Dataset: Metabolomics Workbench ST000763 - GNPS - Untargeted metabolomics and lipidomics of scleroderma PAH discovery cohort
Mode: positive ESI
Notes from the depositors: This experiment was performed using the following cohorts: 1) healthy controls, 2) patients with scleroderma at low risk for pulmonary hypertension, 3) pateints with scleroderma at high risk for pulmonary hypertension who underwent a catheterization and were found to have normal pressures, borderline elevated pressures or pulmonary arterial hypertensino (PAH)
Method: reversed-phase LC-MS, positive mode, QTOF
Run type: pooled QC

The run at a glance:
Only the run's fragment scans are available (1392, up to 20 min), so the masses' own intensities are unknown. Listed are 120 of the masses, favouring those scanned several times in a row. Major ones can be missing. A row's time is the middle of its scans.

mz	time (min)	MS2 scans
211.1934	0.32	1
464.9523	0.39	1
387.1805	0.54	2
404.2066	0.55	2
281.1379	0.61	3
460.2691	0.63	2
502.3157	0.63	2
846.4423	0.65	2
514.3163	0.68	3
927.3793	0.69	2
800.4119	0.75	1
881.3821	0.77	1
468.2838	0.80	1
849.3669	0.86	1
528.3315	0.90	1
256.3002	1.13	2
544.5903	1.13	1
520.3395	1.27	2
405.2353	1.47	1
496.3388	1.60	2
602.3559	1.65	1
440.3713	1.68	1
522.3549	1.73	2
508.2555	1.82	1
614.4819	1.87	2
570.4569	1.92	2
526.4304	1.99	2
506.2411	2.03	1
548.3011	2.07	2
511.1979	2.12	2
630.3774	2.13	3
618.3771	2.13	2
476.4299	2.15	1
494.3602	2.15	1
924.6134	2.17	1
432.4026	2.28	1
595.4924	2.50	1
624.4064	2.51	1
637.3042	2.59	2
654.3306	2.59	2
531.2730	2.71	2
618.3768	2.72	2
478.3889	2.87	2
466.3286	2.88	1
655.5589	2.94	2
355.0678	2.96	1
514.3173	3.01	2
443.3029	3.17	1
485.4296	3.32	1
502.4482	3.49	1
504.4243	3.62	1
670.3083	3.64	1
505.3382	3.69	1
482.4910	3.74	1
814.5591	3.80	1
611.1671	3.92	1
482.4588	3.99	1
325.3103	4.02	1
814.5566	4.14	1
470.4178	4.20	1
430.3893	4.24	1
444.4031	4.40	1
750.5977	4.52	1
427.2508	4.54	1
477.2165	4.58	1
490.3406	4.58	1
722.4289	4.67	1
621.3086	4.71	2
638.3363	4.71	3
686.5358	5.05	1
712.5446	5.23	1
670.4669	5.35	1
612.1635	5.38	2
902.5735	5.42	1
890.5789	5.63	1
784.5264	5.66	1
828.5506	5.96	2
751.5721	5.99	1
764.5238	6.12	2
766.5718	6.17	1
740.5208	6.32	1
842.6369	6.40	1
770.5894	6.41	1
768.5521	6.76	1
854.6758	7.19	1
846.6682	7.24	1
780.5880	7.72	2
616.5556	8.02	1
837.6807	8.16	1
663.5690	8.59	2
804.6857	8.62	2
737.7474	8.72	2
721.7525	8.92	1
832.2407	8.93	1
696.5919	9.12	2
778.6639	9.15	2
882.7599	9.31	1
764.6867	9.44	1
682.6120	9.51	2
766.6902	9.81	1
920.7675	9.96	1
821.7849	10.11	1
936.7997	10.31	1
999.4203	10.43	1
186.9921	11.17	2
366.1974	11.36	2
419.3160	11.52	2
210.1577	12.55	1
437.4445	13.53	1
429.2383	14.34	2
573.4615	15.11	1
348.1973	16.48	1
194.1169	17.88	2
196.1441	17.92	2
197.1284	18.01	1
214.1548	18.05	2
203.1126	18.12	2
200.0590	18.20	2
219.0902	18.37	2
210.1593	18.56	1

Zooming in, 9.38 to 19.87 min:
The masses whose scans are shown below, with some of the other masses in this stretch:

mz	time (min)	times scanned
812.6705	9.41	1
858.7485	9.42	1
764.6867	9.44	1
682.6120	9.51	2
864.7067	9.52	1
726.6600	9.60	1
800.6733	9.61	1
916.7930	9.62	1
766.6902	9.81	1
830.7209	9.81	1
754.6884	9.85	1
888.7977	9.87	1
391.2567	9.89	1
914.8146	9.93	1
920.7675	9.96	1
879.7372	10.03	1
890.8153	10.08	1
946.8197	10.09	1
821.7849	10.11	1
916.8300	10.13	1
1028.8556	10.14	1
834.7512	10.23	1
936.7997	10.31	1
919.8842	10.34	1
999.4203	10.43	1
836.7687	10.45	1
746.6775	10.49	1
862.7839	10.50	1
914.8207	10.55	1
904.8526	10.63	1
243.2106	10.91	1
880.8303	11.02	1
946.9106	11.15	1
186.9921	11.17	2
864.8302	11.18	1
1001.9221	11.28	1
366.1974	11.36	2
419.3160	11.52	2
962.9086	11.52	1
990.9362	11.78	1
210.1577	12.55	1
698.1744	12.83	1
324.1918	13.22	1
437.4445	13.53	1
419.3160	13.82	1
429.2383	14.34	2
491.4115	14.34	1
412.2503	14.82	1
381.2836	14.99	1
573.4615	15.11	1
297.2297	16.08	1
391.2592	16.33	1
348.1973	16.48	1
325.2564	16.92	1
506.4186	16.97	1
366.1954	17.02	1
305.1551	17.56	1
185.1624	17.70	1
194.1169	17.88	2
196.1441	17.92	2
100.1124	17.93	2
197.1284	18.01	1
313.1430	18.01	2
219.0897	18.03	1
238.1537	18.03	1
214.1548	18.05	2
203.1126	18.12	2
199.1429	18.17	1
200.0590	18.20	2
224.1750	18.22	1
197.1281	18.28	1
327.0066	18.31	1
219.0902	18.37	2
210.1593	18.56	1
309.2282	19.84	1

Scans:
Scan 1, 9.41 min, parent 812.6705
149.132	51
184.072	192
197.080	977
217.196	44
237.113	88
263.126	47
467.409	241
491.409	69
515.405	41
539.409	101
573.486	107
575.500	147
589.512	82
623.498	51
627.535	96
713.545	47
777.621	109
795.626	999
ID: Best ion formula, uncertain: C51H90NO6+. A better scan would help confirm this.
Peaks:
  627.535 = C41H71O4+
  575.500 = C37H67O4+
  573.486 = C37H65O4+
  539.409 = C35H55O4+
  491.409 = C31H55O4+
  467.409 = C29H55O4+
  237.113 = C13H17O4+
  217.196 = C16H25+
  197.080 = C10H13O4+
  149.132 = C11H17+

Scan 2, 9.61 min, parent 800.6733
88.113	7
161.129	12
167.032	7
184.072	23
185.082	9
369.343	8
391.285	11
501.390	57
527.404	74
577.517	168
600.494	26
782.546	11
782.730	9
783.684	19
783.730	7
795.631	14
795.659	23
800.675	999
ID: Ion formula C48H91NNaO6+; adduct and structure open. Another ion of the same compound would help confirm this.
Peaks:
  800.675 = C48H91NNaO6+ (precursor)
  600.494 = C36H67NNaO4+
  501.390 = C30H54NaO4+
  391.285 = C24H39O4+
  167.032 = C6H8NaO4+

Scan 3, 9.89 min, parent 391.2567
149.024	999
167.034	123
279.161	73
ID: Ranked ion formulas (unconfirmed): C22H35N2O4+, score 0.22. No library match.

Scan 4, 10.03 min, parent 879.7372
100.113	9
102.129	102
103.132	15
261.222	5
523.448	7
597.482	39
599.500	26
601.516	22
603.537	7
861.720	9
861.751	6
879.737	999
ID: Best ion formula, uncertain: C55H100NaO6+.

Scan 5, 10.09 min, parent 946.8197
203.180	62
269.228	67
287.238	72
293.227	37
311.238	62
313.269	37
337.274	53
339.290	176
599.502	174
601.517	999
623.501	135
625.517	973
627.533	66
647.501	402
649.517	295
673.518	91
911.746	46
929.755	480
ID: Best ion formula, uncertain: C62H108NO5+. Another ion of the same compound would help confirm this.
Peaks:
  649.517 = C43H69O4+
  647.501 = C43H67O4+
  627.533 = C41H71O4+
  625.517 = C41H69O4+
  623.501 = C41H67O4+
  601.517 = C39H69O4+
  599.502 = C39H67O4+
  339.290 = C21H39O3+
  337.274 = C21H37O3+
  311.238 = C22H31O+
  287.238 = C20H31O+
  203.180 = C15H23+

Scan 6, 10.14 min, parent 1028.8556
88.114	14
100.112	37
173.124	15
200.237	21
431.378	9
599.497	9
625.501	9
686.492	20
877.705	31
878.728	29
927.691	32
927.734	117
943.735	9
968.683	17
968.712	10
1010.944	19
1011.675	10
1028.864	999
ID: Best ion formula, uncertain: C65H115NNaO6+. Another ion of the same compound would help confirm this.

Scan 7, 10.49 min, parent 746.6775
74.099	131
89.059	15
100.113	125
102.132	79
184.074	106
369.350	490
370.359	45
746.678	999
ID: Formula only (level 4): ion C51H88NO2+; adduct uncertain.
Peaks:
  746.678 = C51H88NO2+ (precursor)
  100.113 = C6H14N+

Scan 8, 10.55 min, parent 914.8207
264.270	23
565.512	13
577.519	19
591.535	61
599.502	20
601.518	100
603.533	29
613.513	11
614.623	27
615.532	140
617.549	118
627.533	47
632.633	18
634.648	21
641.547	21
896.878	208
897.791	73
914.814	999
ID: Ion formula C58H108NO6+; adduct and structure open. Likely class: Glycerolipids.
Peaks:
  914.814 = C58H108NO6+ (precursor)
  897.791 = C58H105O6+ loss of NH3
  641.547 = C42H73O4+
  634.648 = C42H84NO2+
  632.633 = C42H82NO2+
  627.533 = C41H71O4+
  617.549 = C40H73O4+
  615.532 = C40H71O4+
  614.623 = C42H80NO+
  603.533 = C39H71O4+
  601.518 = C39H69O4+
  599.502 = C39H67O4+
  591.535 = C38H71O4+
  577.519 = C37H69O4+

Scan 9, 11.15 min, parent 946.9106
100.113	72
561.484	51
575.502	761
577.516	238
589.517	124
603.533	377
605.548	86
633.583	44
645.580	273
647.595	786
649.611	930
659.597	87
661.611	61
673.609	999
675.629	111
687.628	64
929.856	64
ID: Best ion formula, uncertain: C61H120NO5+. Another ion of the same compound would help confirm this.

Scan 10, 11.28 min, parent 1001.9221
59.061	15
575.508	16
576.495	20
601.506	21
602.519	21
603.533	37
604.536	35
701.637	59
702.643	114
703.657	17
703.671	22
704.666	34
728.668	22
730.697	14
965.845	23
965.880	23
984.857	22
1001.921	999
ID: Ion formula C63H121N2O6+; adduct and structure open. Another ion of the same compound would help confirm this.
Peaks:
  1001.921 = C63H121N2O6+ (precursor)
  965.880 = C63H115NO5+•
  730.697 = C47H90N2O3+•
  703.671 = C45H87N2O3+
  702.643 = C45H84NO4+
  701.637 = C41H85N2O6+
  601.506 = C38H67NO4+•
  59.061 = C2H7N2+

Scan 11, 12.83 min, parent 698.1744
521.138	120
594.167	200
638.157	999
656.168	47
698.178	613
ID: Mass differences fit C2H4O2 to 638.157. Ranked ion formulas (unconfirmed): C26H36NO21+, score 0.42. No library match.

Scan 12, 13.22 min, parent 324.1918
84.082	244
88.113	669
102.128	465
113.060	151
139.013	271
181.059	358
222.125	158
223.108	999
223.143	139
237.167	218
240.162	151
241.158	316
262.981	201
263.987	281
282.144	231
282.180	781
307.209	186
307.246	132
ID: Low-mass fragments fit 113.060 C6H9O2+, 102.128 C6H16N+. Formula: undetermined. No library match.

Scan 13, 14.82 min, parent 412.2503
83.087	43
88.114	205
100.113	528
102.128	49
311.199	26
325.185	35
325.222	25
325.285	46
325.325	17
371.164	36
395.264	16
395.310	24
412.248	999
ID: Low-mass fragments fit 102.128 C6H16N+, 100.113 C6H14N+. Formula: undetermined. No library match.

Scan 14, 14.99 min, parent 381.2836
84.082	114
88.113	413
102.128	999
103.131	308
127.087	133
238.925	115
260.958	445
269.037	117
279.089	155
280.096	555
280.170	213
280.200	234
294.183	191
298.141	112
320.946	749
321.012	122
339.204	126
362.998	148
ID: Low-mass fragments fit 127.087 C6H11N2O+, 102.128 C6H16N+, 88.113 C5H14N+. Formula: undetermined. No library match.

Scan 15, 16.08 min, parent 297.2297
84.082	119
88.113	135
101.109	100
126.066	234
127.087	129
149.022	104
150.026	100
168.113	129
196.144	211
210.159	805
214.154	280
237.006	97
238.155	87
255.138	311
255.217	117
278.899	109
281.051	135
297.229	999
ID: Low-mass fragments fit 168.113 C8H14N3O+. Formula: undetermined. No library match.

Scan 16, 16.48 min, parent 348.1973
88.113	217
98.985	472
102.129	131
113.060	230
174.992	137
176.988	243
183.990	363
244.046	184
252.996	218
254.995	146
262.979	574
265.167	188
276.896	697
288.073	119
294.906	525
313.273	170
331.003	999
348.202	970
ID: Low-mass fragments fit 88.113 C5H14N+. Formula: undetermined. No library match.

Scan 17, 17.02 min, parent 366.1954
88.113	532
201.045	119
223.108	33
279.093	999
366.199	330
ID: Ranked ion formulas (unconfirmed): C25H24N3+, score 0.78. Under C25H24N3+: assigned ions: 279.093 C20H11N2+, 88.113 C5H14N+. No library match.

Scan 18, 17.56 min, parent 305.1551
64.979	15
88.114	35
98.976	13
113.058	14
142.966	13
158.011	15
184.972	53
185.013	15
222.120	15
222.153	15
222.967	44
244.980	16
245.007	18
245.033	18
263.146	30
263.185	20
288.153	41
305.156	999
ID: Mass differences fit C2H2O to 263.146. Formula: undetermined. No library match.

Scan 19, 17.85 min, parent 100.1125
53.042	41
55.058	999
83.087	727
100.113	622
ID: Ion formula C6H14N+; adduct and structure open.

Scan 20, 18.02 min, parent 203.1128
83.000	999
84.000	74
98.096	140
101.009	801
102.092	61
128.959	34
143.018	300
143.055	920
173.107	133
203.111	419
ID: Formula: undetermined. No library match.

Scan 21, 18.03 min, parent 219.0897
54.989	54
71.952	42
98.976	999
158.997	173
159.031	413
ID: Reads as metal adduct ion.

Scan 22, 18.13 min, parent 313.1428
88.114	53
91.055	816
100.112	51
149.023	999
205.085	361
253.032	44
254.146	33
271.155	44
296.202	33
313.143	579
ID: Low-mass fragments fit 100.112 C6H14N+, 91.055 C7H7+. Possible markers: 91.055 (benzyl or tropylium). Formula: undetermined. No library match.

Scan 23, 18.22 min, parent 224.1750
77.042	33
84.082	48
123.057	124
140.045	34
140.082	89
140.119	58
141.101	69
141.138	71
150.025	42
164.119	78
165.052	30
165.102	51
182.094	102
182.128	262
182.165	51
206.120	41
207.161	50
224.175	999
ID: Mass differences fit C2H2O to 182.165, C3H6 to 182.128, C3H9N to 165.102. Formula: undetermined. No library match.

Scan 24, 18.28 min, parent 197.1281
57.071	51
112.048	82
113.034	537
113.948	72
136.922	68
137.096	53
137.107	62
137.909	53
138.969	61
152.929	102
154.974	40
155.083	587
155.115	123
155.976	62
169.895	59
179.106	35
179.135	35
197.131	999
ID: Mass differences fit C2H4O2 to 137.107. Low-mass fragments fit 137.107 C8H13N2+, 113.034 C4H5N2O2+. Formula: undetermined. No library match.

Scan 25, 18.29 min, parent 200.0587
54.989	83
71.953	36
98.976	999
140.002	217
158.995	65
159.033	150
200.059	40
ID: Reads as calcium adduct ion (CaC7H14NO3+).

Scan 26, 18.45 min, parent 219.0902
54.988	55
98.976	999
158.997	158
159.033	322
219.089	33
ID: Reads as metal adduct ion.

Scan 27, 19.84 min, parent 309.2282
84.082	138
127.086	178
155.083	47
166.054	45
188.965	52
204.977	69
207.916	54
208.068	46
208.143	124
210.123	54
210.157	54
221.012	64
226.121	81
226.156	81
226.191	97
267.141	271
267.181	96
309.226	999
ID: Mass differences fit C3H6 to 267.181. Formula: undetermined. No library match.

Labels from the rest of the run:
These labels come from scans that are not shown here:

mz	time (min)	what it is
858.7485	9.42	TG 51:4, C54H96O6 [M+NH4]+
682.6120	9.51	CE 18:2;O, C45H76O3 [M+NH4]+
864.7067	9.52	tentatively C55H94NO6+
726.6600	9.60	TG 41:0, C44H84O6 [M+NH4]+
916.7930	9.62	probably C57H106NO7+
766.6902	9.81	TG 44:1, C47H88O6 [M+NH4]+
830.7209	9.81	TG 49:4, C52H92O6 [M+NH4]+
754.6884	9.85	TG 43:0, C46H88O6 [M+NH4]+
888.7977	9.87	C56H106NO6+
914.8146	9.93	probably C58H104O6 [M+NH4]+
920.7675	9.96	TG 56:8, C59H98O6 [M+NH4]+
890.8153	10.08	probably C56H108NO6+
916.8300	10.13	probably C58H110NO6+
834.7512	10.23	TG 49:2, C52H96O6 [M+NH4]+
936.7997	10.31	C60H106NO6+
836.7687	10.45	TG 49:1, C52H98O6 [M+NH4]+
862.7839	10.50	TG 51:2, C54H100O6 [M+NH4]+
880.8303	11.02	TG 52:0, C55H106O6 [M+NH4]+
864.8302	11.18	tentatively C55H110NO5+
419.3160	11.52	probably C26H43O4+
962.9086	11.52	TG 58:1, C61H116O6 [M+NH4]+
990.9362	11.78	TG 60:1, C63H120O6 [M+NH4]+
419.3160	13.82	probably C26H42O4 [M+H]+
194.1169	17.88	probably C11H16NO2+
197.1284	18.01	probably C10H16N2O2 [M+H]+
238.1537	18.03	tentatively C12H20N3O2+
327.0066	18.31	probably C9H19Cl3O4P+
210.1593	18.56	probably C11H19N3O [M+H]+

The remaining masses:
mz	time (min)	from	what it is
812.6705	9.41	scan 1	tentatively C51H90NO6+
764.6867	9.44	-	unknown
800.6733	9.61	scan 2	probably C48H91NNaO6+
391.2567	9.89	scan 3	unknown
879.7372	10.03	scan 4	tentatively C55H100NaO6+
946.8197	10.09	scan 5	tentatively C62H108NO5+
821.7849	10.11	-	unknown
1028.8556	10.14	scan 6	tentatively C65H115NNaO6+
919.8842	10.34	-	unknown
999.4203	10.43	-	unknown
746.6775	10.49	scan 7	C51H88NO2+
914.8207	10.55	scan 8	C58H108NO6+
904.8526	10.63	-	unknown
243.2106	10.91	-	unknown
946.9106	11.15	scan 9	tentatively C61H120NO5+
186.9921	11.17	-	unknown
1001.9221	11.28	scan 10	probably C63H121N2O6+
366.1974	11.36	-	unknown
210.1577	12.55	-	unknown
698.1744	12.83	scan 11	unknown
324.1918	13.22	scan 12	unknown
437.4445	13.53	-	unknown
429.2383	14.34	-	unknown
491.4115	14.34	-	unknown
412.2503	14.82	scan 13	unknown
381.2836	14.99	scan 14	unknown
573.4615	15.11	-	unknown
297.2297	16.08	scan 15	unknown
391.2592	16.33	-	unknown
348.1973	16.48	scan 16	unknown
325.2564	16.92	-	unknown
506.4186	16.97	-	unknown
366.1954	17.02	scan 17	unknown
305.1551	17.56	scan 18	unknown
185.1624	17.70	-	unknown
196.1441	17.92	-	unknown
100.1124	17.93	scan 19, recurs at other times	probably C6H14N+ (perhaps background, or a peak's tail)
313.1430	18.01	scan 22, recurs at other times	unknown (perhaps background, or a peak's tail)
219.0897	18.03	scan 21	probably a metal adduct ion
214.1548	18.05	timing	probably [M+NH4]+ of the molecule that gives 197.1284 (C10H16N2O2)
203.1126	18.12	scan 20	unknown
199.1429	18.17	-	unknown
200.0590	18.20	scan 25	probably a calcium adduct ion
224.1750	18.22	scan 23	unknown
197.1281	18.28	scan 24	unknown
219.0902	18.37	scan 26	probably a metal adduct ion
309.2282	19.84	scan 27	unknown

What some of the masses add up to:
- At 18.01 min, 2 masses probably come from one molecule, C10H16N2O2: 197.1284 [M+H]+ and 214.1548 [M+NH4]+.